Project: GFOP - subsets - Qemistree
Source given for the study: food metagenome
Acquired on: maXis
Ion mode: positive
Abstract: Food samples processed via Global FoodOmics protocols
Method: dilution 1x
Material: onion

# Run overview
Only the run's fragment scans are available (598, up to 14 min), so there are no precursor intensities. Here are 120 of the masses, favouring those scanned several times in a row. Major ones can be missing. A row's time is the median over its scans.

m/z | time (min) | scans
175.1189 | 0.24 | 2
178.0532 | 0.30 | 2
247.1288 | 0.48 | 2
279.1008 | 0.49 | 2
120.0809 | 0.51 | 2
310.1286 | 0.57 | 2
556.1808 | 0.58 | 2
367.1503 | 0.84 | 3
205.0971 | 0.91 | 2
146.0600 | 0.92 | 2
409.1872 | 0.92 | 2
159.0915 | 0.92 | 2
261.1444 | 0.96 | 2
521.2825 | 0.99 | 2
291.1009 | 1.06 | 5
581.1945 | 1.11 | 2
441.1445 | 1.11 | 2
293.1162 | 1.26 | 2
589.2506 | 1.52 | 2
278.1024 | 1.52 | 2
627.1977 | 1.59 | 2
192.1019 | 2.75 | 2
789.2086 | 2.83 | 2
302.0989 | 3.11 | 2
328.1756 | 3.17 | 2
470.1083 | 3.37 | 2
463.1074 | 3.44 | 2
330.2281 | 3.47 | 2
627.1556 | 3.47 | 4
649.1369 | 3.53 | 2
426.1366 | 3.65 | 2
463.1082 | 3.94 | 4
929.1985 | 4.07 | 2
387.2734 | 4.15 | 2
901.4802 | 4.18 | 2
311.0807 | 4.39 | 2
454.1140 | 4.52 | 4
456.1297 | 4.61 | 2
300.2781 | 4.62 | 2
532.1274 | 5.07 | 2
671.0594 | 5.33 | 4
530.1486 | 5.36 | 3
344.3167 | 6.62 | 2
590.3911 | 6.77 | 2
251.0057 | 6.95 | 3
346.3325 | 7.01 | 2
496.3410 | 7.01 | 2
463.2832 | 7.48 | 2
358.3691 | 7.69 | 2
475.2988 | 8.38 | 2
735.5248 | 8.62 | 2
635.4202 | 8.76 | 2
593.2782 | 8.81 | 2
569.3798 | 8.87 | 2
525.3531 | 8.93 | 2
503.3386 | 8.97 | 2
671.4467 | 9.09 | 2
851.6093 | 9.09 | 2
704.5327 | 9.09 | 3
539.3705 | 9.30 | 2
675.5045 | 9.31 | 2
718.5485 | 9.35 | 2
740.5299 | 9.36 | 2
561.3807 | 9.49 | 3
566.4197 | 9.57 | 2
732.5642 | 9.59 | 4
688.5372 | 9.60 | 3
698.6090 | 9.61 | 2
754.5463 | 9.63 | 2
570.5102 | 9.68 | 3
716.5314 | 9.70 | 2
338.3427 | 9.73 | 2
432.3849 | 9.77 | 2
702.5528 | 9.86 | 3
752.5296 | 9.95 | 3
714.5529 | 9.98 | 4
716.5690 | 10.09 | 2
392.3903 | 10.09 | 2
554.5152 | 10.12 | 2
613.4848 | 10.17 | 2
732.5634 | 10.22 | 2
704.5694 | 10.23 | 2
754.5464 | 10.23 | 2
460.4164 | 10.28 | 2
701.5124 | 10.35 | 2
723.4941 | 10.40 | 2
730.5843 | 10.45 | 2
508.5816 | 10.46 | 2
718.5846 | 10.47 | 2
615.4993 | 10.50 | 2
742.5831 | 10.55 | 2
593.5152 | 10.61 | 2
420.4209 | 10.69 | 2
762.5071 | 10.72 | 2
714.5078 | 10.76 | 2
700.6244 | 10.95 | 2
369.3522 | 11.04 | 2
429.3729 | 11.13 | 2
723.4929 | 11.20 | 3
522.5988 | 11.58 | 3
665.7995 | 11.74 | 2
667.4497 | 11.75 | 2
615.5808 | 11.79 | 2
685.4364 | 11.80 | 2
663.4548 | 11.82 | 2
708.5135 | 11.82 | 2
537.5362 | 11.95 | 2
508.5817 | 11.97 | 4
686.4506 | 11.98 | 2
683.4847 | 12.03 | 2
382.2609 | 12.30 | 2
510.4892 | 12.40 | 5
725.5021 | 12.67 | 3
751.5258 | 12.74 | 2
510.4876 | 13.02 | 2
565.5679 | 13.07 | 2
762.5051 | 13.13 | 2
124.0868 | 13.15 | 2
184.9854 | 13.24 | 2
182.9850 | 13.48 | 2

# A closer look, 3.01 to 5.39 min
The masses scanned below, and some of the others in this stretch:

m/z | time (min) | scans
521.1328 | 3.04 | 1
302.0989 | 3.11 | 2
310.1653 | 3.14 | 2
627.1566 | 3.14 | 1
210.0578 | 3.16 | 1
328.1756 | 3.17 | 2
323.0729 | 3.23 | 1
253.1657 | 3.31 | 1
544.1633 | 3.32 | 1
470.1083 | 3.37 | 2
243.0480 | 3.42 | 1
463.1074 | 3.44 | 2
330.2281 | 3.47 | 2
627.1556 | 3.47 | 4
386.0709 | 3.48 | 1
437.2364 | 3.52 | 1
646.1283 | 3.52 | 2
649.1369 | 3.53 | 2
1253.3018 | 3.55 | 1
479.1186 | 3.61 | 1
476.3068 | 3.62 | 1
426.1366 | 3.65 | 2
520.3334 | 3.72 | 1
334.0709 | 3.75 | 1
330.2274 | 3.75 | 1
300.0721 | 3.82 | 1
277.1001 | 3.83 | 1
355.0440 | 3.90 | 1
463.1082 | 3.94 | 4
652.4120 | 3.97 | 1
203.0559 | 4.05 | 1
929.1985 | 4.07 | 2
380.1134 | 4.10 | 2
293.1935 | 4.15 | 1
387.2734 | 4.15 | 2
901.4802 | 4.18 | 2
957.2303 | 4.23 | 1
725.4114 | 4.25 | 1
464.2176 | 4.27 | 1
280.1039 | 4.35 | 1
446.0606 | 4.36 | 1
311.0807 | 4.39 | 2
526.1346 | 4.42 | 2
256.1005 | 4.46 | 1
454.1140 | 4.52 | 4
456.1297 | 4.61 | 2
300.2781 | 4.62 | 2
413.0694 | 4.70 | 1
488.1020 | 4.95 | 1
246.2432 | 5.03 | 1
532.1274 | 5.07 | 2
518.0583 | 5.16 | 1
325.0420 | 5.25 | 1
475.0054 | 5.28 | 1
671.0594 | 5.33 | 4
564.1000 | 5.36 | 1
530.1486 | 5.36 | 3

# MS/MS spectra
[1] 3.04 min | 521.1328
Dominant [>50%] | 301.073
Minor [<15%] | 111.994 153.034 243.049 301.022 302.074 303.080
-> Best ion formula, uncertain: C21H22N8NaO5S+. Confidence 0.66.
Assigned peaks:
- m/z 243.049 C9H8N4NaO3+

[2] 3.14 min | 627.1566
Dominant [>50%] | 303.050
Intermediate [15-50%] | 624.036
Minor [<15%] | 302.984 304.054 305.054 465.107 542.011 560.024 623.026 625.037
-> The ion is C27H31O17+. Confidence 0.99. Likely class: Flavonoids.
Assigned peaks:
- m/z 303.050 C15H11O7+
Candidates, with the chance of each:
- Delphinidin 3,5-diglucoside, OCC1OC(Oc2cc3c(OC4OC(CO)C(O)C(O)C4O)cc(O)cc3[o+]c2-c2cc(O)c(O)c(O)c2)C(O)C(O)C1O as [M]+ 18%
- q-Gal-glu, O=c1c(OC2OC(CO)C(O)C(O)C2O)c(-c2ccc(O)c(O)c2)oc2cc(OC3OC(CO)C(O)C(O)C3O)cc(O)c12 as [M+H]+ 8%
- none of these 74%

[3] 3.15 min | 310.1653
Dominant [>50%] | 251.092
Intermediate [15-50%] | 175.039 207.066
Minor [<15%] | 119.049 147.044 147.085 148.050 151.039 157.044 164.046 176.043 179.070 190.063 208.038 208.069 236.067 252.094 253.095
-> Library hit: Sinapine; C16H24NO5; [M]+; COc1cc(C=CC(=O)OCC[N+](C)(C)C)cc(OC)c1O. Compound class: Phenylpropanoids and polyketides > Cinnamic acids and derivatives.
Assigned peaks:
- m/z 119.049 C8H7O+
- m/z 147.044 C9H7O2+ coumaroyl acylium
- m/z 151.039 C8H7O3+
- m/z 179.070 C10H11O3+ (*C=Cc1cc(OC)c(O)c(OC)c1)
- m/z 207.066 C11H11O4+ (*C(=O)C=Cc1cc(OC)c(O)c(OC)c1)
- m/z 251.092 C13H15O5+ (*CCOC(=O)C=Cc1cc(OC)c(O)c(OC)c1)

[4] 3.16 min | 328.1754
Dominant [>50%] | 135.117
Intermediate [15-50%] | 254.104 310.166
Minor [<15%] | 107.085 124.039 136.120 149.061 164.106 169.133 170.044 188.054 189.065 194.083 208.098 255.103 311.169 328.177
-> Best ion formula, uncertain: C16H26NO6+. Another ion of the same compound would help confirm this. Confidence 0.86.
Assigned peaks:
- m/z 107.085 C8H11+
- m/z 135.117 C10H15+
- m/z 310.166 C16H24NO5+ (loss of H2O)
- m/z 328.177 C16H26NO6+ precursor

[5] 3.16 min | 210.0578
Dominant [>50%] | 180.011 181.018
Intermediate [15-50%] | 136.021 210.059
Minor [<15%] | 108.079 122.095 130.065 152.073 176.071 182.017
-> Formula candidates: C10H12NO2S+ 0.83. If right, neutral C10H11NO2S, [M+H]+. Under C10H12NO2S+: fragment formulas: 180.011 C8H6NO2S+, 176.071 C10H10NO2+, 136.021 C7H6NS+, 130.065 C9H8N+.

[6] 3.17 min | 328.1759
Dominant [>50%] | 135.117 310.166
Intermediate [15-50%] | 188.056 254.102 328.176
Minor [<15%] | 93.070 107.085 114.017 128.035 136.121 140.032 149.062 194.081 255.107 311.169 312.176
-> C16H26NO6+; most likely C16H25NO6 as [M+H]+. No structure assigned. Confidence 0.88.
Assigned peaks:
- m/z 93.070 C7H9+
- m/z 107.085 C8H11+
- m/z 135.117 C10H15+
- m/z 188.056 C7H10NO5+
- m/z 194.081 C10H12NO3+
- m/z 254.102 C12H16NO5+ (loss of C4H10O)
- m/z 310.166 C16H24NO5+ (loss of H2O)
- m/z 328.176 C16H26NO6+ precursor

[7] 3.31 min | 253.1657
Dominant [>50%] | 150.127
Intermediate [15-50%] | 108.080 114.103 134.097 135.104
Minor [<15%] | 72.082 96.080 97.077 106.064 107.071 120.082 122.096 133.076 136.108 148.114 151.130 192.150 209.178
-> Formula candidates: C12H21N4O2+ 0.52. Under C12H21N4O2+: peaks explained: 192.150 C11H18N3+, 150.127 C10H16N+, 134.097 C9H12N+, 133.076 C8H9N2+, 122.096 C8H12N+, 120.082 C8H10N+, 114.103 C5H12N3+, 108.080 C7H10N+, 96.080 C6H10N+.

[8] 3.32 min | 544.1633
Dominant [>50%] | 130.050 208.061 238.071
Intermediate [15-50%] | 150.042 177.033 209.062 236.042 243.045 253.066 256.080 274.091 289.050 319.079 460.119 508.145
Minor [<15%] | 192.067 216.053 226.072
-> Low-mass fragments fit 130.050 C5H8NO3+.

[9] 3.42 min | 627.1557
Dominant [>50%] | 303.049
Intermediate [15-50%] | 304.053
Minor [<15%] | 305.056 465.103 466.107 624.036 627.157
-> The ion is C27H31O17+. Confidence 0.99. Likely class: Flavonoids.
Assigned peaks:
- m/z 303.049 C15H11O7+
- m/z 465.103 C21H21O12+
- m/z 627.157 C27H31O17+ precursor
Candidates, with the chance of each:
- Delphinidin 3,5-diglucoside, OCC1OC(Oc2cc3c(OC4OC(CO)C(O)C(O)C4O)cc(O)cc3[o+]c2-c2cc(O)c(O)c(O)c2)C(O)C(O)C1O as [M]+ 18%
- q-Gal-glu, O=c1c(OC2OC(CO)C(O)C(O)C2O)c(-c2ccc(O)c(O)c2)oc2cc(OC3OC(CO)C(O)C(O)C3O)cc(O)c12 as [M+H]+ 8%
- none of these 74%

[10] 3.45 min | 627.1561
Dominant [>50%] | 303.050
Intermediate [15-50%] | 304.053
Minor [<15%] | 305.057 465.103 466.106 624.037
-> The ion is C27H31O17+. Confidence 0.99. Likely class: Flavonoids.
Assigned peaks:
- m/z 303.050 C15H11O7+
- m/z 465.103 C21H21O12+
Candidates, with the chance of each:
- Delphinidin 3,5-diglucoside, OCC1OC(Oc2cc3c(OC4OC(CO)C(O)C(O)C4O)cc(O)cc3[o+]c2-c2cc(O)c(O)c(O)c2)C(O)C(O)C1O as [M]+ 18%
- q-Gal-glu, O=c1c(OC2OC(CO)C(O)C(O)C2O)c(-c2ccc(O)c(O)c2)oc2cc(OC3OC(CO)C(O)C(O)C3O)cc(O)c12 as [M+H]+ 8%
- none of these 74%

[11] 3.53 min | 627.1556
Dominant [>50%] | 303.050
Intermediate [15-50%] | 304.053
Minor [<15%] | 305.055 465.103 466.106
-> The ion is C27H31O17+. Confidence 0.99. Likely class: Flavonoids.
Assigned peaks:
- m/z 303.050 C15H11O7+
- m/z 465.103 C21H21O12+
Candidates, with the chance of each:
- Delphinidin 3,5-diglucoside, OCC1OC(Oc2cc3c(OC4OC(CO)C(O)C(O)C4O)cc(O)cc3[o+]c2-c2cc(O)c(O)c(O)c2)C(O)C(O)C1O as [M]+ 18%
- q-Gal-glu, O=c1c(OC2OC(CO)C(O)C(O)C2O)c(-c2ccc(O)c(O)c2)oc2cc(OC3OC(CO)C(O)C(O)C3O)cc(O)c12 as [M+H]+ 8%
- none of these 74%

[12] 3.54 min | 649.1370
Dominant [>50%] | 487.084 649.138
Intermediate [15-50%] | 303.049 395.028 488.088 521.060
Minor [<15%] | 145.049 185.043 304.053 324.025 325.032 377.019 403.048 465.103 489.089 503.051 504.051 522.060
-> [M+Na]+ of C27H30O17; a weak lead is q-Gal-glu, O=c1c(OC2OC(CO)C(O)C(O)C2O)c(-c2ccc(O)c(O)c2)oc2cc(OC3OC(CO)C(O)C(O)C3O)cc(O)c12 or something close to it. Confidence 0.52. Likely class: Flavonoids.
Assigned peaks:
- m/z 145.049 C6H9O4+
- m/z 185.043 C6H10NaO5+
- m/z 325.032 C15H10NaO7+
- m/z 403.048 C13H16NaO13+
- m/z 487.084 C21H20NaO12+
- m/z 649.138 C27H30NaO17+ precursor
Candidates for C27H30O17 [M+Na]+, with the chance of each:
- q-Gal-glu, O=c1c(OC2OC(CO)C(O)C(O)C2O)c(-c2ccc(O)c(O)c2)oc2cc(OC3OC(CO)C(O)C(O)C3O)cc(O)c12 10%
- none of these 90%

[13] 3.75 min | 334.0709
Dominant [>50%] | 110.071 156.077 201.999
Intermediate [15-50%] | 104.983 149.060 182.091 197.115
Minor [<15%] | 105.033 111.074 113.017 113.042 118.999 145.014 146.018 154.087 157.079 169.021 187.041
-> Low-mass fragments fit 156.077 C6H10N3O2+, 154.087 C8H12NO2+. Formula candidates: C11H16N3O7S+ 0.09.

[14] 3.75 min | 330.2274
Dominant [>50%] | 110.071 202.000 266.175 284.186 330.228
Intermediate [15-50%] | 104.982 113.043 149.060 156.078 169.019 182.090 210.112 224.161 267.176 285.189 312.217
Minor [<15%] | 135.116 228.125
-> Best ion formula, uncertain: C17H32NO5+. Confidence 0.55.
Assigned peaks:
- m/z 104.982 C2HO5+
- m/z 135.116 C10H15+
- m/z 149.060 C9H9O2+
- m/z 266.175 C15H24NO3+
- m/z 284.186 C15H26NO4+ (loss of C2H6O)
- m/z 312.217 C17H30NO4+ (loss of H2O)
- m/z 330.228 C17H32NO5+ precursor
Candidates for C17H31NO5 [M+H]+, with the chance of each:
- CCOC1OC(C(=O)NCCOC)=CC(C(C)C)C1CCCO 5%
- diethyl 2-acetamido-2-octylpropanedioate, CCCCCCCCC(NC(C)=O)(C(=O)OCC)C(=O)OCC 5%
- none of these 90%

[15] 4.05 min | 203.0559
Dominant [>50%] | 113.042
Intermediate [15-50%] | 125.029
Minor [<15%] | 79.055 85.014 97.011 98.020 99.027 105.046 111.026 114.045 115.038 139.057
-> Best ion formula, uncertain: C8H11O6+. Possibly formed in the source. Much of the strong signal is not assigned to this ion.

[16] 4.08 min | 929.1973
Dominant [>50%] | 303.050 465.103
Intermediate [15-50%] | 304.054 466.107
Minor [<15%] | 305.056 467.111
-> The ion is C42H41O24+. Confidence 0.98. Likely class: Flavonoids.
Assigned peaks:
- m/z 303.050 C15H11O7+
- m/z 465.103 C21H21O12+

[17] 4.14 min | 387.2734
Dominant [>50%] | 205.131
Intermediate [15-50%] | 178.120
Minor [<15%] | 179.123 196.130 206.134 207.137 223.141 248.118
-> The ion is C20H36N4NaO2+. Confidence 0.98.
Assigned peaks:
- m/z 178.120 C9H17NNaO+
- m/z 205.131 C10H18N2NaO+

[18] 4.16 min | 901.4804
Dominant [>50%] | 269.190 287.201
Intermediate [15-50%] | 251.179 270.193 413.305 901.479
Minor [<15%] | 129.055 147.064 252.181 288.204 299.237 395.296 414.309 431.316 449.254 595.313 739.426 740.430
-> The ion is C45H73O18+. Confidence 0.97. Likely class: Steroids and steroid derivatives.
Assigned peaks:
- m/z 129.055 C6H9O3+
- m/z 147.064 C6H11O4+
- m/z 251.179 C19H23+
- m/z 269.190 C19H25O+
- m/z 287.201 C19H27O2+
- m/z 299.237 C21H31O+
- m/z 395.296 C27H39O2+
- m/z 413.305 C27H41O3+
- m/z 431.316 C27H43O4+
- m/z 449.254 C25H37O7+
- m/z 595.313 C31H47O11+
- m/z 739.426 C39H63O13+
- m/z 901.479 C45H73O18+ precursor
Candidates, with the chance of each:
- CC(CCC1(O)OC2CC3C4CC=C5CC(O)CC(OC6OC(CO)C(O)C(O)C6O)C5(C)C4CCC3(C)C2C1C)COC1OC(CO)C(O)C(O)C1OC1OC(C)C(O)C(O)C1O as [M+H-H2O]+ 15%
- CC(CCC1(O)OC2CC3C4CC=C5CC(O)CC(OC6OC(CO)C(O)C(O)C6OC6OC(C)C(O)C(O)C6O)C5(C)C4CCC3(C)C2C1C)COC1OC(CO)C(O)C(O)C1O as [M+H-H2O]+ 9%
- CC(CCC1(O)OC2CC3C4=CC=C5CC(OC6OC(CO)C(O)C(O)C6OC6OC(C)C(O)C(O)C6O)CCC5(C)C4CCC3(C)C2C1C)COC1OC(CO)C(O)C(O)C1O as [M+H]+ 8%
- CC1CCC2(OC1)OC1CC3C4CC=C5CC(OC6OC(CO)C(O)C(OC7OC(CO)C(O)C(O)C7O)C6OC6OC(C)C(O)C(O)C6O)CC(O)C5(C)C4CCC3(C)C1C2C as [M+H]+ 4%
- CC(CCC1(O)OC2CC3C4CC=C5CC(OC6OC(CO)C(O)C(O)C6OC6OC(C)C(O)C(O)C6O)CC(O)C5(C)C4CCC3(C)C2C1C)COC1OC(CO)C(O)C(O)C1O as [M+H-H2O]+ (in silico) 3%
- none of these 61%

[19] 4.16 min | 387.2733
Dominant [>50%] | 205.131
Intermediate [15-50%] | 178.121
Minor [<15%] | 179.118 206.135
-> The ion is C20H36N4NaO2+. Confidence 0.98.
Assigned peaks:
- m/z 178.121 C9H17NNaO+
- m/z 205.131 C10H18N2NaO+

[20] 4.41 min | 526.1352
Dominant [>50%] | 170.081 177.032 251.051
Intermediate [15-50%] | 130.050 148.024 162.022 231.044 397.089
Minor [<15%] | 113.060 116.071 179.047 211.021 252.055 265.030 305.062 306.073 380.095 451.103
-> Precursor loses C2H5NO2 to 451.103. Low-mass fragments fit 130.050 C5H8NO3+, 116.071 C5H10NO2+, 113.060 C6H9O2+.

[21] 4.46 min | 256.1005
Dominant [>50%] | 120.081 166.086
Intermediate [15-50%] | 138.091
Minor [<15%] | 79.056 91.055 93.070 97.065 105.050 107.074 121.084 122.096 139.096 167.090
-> Formula candidates: C12H18NO3S+ 0.68. If right, neutral C12H17NO3S, [M+H]+. Under C12H18NO3S+: assigned product ions: 166.086 C9H12NO2+, 138.091 C8H12NO+, 122.096 C8H12N+, 120.081 C8H10N+.

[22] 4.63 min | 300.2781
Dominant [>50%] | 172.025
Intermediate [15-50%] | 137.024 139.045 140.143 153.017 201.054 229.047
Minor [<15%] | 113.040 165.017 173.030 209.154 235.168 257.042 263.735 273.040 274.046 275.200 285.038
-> No annotation.

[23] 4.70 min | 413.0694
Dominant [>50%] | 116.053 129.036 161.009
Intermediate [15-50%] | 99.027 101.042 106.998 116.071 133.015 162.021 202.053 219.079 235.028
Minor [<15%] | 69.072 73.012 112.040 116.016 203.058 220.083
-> Low-mass fragments fit 116.071 C5H10NO2+, 112.040 C5H6NO2+. Formula candidates: C13H21N2O9S2+ 0.10.

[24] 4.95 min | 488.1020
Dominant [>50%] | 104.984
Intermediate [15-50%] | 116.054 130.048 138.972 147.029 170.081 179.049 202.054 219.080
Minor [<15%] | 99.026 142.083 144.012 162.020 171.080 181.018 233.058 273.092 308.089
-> Not annotated.

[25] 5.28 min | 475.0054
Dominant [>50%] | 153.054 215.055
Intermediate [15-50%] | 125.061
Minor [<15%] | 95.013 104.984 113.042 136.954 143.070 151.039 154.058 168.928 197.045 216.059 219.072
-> Low-mass fragments fit 125.061 C7H9O2+, 95.013 C5H3O2+.

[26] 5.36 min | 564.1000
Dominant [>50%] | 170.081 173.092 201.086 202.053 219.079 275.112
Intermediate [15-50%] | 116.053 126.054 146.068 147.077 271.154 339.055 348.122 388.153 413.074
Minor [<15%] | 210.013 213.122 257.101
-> Low-mass fragments fit 173.092 C7H13N2O3+, 147.077 C5H11N2O3+.

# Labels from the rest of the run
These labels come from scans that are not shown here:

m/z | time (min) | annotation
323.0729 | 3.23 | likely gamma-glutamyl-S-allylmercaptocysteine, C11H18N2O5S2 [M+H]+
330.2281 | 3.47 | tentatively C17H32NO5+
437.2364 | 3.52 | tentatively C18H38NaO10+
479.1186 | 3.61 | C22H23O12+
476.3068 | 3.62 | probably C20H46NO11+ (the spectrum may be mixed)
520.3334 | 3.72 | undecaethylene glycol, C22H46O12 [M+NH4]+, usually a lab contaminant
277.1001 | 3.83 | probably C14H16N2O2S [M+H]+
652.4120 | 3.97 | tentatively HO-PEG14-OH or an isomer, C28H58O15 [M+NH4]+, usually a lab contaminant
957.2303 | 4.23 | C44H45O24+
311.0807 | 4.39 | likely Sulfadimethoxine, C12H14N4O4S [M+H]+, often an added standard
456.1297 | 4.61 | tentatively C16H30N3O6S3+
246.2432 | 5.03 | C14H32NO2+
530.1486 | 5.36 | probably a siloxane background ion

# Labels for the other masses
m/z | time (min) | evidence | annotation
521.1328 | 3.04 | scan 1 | tentatively C21H22N8NaO5S+
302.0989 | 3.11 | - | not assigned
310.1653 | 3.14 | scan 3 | putatively Sinapine, C16H24NO5 [M]+
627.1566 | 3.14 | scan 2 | C27H31O17+
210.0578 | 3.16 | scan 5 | not assigned
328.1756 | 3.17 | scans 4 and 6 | probably C16H25NO6 [M+H]+
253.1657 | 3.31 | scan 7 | not assigned
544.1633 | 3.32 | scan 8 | not assigned
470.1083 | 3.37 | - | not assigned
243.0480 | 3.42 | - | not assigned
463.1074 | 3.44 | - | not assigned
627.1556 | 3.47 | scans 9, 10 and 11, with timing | probably [M+H]+ of the molecule that gives 649.1369 (tentatively q-Gal-glu or an isomer)
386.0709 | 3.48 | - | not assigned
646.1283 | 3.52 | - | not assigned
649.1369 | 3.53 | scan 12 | tentatively q-Gal-glu or an isomer, C27H30O17 [M+Na]+
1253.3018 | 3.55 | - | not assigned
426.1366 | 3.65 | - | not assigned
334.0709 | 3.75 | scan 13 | not assigned
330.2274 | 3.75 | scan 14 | tentatively C17H32NO5+
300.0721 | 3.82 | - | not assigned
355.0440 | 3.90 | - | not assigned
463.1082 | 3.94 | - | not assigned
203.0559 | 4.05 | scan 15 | tentatively C8H11O6+ (the spectrum may be mixed)
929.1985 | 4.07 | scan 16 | C42H41O24+
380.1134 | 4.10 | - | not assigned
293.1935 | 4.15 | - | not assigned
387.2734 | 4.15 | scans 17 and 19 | C20H36N4NaO2+
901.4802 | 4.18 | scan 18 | C45H73O18+
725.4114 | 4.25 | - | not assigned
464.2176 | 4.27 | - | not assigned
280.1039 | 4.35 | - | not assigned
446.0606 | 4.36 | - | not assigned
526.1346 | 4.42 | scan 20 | not assigned
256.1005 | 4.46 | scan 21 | not assigned
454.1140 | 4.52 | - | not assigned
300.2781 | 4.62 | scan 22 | not assigned
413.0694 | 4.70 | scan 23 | not assigned
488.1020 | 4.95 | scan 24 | not assigned
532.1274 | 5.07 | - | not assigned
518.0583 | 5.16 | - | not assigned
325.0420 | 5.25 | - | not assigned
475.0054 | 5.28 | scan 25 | not assigned
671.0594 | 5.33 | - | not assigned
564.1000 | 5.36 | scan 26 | not assigned

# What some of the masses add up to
- At 3.53 min, 2 masses probably come from one molecule, tentatively q-Gal-glu or an isomer (C27H30O17): 649.1369 [M+Na]+ and 627.1556 [M+H]+.